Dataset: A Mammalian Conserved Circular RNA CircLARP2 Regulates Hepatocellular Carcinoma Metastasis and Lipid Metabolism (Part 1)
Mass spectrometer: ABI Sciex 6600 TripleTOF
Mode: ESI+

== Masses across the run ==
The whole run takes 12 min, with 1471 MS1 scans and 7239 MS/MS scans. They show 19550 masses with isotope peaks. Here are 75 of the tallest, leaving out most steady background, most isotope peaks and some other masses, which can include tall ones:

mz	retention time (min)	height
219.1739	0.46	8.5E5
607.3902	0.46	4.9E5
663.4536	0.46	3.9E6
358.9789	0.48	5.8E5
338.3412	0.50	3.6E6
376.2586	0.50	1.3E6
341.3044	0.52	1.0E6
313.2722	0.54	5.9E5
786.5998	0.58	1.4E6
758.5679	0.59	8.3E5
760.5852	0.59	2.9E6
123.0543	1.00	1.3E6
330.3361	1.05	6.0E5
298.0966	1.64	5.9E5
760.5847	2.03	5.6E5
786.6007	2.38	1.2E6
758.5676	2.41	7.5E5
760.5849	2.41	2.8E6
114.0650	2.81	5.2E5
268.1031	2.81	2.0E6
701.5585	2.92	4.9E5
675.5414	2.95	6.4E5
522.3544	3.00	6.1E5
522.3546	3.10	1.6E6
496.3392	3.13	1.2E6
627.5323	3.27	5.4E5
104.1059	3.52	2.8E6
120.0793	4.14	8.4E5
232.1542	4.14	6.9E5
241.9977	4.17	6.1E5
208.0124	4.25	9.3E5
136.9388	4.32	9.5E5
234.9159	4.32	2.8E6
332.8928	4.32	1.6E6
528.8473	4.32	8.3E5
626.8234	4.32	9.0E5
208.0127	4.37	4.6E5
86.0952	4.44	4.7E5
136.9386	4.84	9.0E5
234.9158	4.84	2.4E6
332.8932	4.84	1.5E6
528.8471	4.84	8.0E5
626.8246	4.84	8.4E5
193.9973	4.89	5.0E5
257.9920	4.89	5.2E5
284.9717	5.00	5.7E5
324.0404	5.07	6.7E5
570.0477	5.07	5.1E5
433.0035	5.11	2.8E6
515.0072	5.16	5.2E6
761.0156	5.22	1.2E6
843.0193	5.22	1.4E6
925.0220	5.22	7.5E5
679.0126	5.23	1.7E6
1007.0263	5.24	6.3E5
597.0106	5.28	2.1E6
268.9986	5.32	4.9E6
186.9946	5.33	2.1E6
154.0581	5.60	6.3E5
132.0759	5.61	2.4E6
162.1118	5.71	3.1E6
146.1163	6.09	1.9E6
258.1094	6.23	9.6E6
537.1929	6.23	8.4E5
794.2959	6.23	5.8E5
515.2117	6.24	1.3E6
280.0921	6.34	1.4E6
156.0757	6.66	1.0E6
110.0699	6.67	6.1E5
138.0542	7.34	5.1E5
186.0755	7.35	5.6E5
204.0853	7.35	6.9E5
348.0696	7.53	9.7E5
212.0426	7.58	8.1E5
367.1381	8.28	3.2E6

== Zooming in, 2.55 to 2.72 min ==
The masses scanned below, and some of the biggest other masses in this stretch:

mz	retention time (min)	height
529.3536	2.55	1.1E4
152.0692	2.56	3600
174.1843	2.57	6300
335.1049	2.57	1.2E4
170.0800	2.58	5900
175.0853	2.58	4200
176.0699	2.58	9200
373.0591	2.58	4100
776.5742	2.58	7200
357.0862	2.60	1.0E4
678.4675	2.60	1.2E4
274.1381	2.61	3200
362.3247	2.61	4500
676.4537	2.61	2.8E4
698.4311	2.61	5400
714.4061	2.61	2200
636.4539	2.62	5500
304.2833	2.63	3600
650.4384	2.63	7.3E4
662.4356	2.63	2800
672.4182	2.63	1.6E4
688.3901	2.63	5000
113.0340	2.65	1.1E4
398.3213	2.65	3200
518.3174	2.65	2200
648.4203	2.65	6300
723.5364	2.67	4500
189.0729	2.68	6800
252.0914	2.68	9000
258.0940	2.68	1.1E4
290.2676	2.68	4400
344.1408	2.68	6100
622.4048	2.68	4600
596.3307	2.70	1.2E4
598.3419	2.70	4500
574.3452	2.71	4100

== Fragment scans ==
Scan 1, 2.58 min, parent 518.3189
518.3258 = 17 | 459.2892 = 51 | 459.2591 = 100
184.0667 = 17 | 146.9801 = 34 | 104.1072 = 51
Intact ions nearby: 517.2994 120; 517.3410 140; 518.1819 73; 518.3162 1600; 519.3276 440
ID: Ion formula probably C24H50NNaO7P+. This scan alone may not settle the call.

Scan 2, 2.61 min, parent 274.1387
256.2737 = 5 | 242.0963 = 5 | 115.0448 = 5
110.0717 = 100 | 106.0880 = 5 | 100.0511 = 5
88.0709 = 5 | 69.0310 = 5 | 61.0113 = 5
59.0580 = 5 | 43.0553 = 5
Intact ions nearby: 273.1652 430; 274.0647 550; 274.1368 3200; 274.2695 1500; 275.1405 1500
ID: No annotation.

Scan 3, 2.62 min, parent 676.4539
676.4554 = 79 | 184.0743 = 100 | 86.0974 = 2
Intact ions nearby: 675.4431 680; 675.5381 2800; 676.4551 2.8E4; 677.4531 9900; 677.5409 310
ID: Ion formula probably C35H67NO9P+.

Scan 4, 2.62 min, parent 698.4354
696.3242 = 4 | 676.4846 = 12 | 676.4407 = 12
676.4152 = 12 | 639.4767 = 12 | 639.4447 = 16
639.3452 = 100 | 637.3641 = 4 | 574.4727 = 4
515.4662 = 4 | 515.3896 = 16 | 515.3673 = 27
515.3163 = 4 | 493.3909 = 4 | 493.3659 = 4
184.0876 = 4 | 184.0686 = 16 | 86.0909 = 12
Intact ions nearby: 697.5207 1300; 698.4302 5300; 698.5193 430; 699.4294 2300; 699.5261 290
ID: Elutes with scan 3, and together they fit one molecule, C35H66NO9P, as [M+H]+ there and [M+Na]+ here. So this ion is probably C35H66NNaO9P+.

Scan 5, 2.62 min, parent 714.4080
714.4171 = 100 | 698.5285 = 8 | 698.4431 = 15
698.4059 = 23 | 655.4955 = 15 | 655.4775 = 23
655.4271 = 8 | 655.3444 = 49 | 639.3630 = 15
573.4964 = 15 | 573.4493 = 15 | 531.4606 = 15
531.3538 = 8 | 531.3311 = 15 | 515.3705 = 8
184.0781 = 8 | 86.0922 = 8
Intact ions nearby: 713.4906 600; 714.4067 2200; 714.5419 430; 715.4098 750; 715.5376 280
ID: Comes out with scan 3, and the two masses fit one molecule, C35H66NO9P, as [M+H]+ there and [M+K]+ here. That would make the ion C35H66KNO9P+.

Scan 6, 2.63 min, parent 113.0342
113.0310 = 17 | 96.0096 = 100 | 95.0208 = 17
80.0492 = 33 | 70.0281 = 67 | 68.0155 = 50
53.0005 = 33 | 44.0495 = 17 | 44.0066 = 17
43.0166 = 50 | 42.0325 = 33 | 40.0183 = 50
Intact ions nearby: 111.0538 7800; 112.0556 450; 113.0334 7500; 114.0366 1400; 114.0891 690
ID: Fragments: 70.0281 C3H4NO+, 40.0183 C2H2N+. Neutral formula C4H4N2O2 ([M+H]+); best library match Uracil, SMILES c1(O)ccnc(O)n1.

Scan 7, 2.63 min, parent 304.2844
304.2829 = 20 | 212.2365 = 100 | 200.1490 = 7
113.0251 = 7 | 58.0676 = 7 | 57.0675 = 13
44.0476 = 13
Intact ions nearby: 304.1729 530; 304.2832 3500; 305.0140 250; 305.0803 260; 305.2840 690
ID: Tentative formulas, best first: C17H38NO3+, score 0.28.

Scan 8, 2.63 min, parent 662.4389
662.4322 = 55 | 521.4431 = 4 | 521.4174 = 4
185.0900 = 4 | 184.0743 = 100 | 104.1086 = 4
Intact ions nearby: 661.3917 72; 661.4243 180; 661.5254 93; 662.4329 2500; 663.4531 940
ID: Likely formula C34H64NO9P ([M+H]+, ion C34H65NO9P+). (p = 0.79)

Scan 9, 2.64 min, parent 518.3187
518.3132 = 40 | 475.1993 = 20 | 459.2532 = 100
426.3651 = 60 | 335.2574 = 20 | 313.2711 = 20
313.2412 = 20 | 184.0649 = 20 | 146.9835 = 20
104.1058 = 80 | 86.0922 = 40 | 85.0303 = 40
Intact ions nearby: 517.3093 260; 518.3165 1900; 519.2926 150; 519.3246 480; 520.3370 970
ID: Ion formula probably C24H50NNaO7P+. This scan alone may not settle the call.

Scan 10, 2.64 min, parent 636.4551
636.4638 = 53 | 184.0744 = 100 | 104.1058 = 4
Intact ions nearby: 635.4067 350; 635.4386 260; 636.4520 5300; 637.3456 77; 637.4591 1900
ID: [M+H]+ of PC 25:0, C33H66NO8P (rule-based lipid annotation).

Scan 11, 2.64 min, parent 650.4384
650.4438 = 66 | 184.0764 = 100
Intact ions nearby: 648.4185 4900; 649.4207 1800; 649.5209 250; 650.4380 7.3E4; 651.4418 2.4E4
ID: The ion is C33H65NO9P+. This scan alone may not settle the call. (p = 0.98)

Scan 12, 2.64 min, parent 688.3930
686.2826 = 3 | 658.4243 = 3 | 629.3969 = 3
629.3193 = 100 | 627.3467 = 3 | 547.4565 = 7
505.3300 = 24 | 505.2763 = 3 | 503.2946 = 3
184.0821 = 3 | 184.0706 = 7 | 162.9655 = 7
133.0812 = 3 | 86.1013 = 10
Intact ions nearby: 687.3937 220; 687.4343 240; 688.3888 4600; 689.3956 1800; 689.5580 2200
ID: Comes out with scan 11, and the two masses fit one molecule, C33H64NO9P, as [M+H]+ there and [M+K]+ here. The ion is then C33H64KNO9P+.

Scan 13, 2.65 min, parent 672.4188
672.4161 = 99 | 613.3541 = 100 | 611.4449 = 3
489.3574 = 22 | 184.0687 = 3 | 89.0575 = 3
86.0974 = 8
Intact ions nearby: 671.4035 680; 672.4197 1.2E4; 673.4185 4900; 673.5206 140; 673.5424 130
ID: Elutes with scan 11, and the two masses fit one molecule, C33H64NO9P, as [M+H]+ there and [M+Na]+ here. That would make the ion C33H64NNaO9P+.

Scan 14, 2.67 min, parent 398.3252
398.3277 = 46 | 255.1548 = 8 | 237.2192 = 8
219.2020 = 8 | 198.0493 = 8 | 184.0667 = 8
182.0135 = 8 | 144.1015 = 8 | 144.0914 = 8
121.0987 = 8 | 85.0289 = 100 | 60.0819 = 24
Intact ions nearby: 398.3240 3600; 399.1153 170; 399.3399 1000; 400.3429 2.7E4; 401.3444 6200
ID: Peaks explained: 85.0289 C4H5O2+, 60.0819 C3H10N+. The ion is C23H44NO4+. (p = 1.00)

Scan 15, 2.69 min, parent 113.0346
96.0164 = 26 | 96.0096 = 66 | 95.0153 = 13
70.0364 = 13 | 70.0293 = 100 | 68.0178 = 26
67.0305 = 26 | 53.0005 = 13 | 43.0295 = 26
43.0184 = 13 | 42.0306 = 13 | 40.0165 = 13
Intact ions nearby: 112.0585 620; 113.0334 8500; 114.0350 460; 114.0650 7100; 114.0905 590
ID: The ion is C4H5N2O2+. This scan alone may not settle the call.

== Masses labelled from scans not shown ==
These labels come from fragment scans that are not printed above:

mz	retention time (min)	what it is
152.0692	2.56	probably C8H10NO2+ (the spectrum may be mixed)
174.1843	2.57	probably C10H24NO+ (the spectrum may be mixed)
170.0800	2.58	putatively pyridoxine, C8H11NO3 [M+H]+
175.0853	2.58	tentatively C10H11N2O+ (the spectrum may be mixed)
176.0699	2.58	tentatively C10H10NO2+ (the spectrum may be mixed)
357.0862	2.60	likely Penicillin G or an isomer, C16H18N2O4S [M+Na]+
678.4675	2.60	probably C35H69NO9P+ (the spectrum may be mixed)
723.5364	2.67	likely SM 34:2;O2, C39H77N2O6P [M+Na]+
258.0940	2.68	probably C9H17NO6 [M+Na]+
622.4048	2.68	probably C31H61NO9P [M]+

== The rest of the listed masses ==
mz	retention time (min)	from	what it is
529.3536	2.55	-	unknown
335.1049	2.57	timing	probably [M+H]+ of the molecule that gives 357.0862 (likely Penicillin G or an isomer)
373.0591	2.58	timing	probably [M+K]+ of the molecule that gives 357.0862 (likely Penicillin G or an isomer)
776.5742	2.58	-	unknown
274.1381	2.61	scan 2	unknown
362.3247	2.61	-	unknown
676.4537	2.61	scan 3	tentatively C35H67NO9P+, which with 698.4311 and 714.4061 fits [M+H]+ of C35H66NO9P
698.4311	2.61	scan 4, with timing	probably [M+Na]+ of the molecule that gives 676.4537 (tentatively C35H66NO9P)
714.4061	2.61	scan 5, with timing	probably [M+K]+ of the molecule that gives 676.4537 (tentatively C35H66NO9P)
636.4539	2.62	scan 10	PC 25:0, C33H66NO8P [M+H]+
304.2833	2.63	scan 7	unknown
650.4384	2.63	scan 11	probably C33H65NO9P+, which with 672.4182 and 688.3901 fits [M+H]+ of C33H64NO9P
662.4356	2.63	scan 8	probably C34H64NO9P [M+H]+
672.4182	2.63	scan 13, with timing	probably [M+Na]+ of the molecule that gives 650.4384 (C33H64NO9P)
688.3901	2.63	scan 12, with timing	probably [M+K]+ of the molecule that gives 650.4384 (C33H64NO9P)
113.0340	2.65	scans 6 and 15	putatively Uracil, C4H4N2O2 [M+H]+
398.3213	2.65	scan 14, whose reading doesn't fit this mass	unknown
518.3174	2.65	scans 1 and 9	tentatively C24H50NNaO7P+
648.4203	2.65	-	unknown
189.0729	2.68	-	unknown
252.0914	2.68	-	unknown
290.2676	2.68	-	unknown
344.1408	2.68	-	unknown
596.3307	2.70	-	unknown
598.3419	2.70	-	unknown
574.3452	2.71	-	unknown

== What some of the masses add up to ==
- At 2.60 min, 3 masses probably come from one molecule, likely Penicillin G or an isomer (C16H18N2O4S): 357.0862 [M+Na]+, 335.1049 [M+H]+ and 373.0591 [M+K]+.
- At 2.61 min, 3 masses probably come from one molecule, C35H66NO9P: 676.4537 [M+H]+, 698.4311 [M+Na]+ and 714.4061 [M+K]+.
- At 2.63 min, 3 masses probably come from one molecule, C33H64NO9P: 650.4384 [M+H]+, 672.4182 [M+Na]+ and 688.3901 [M+K]+.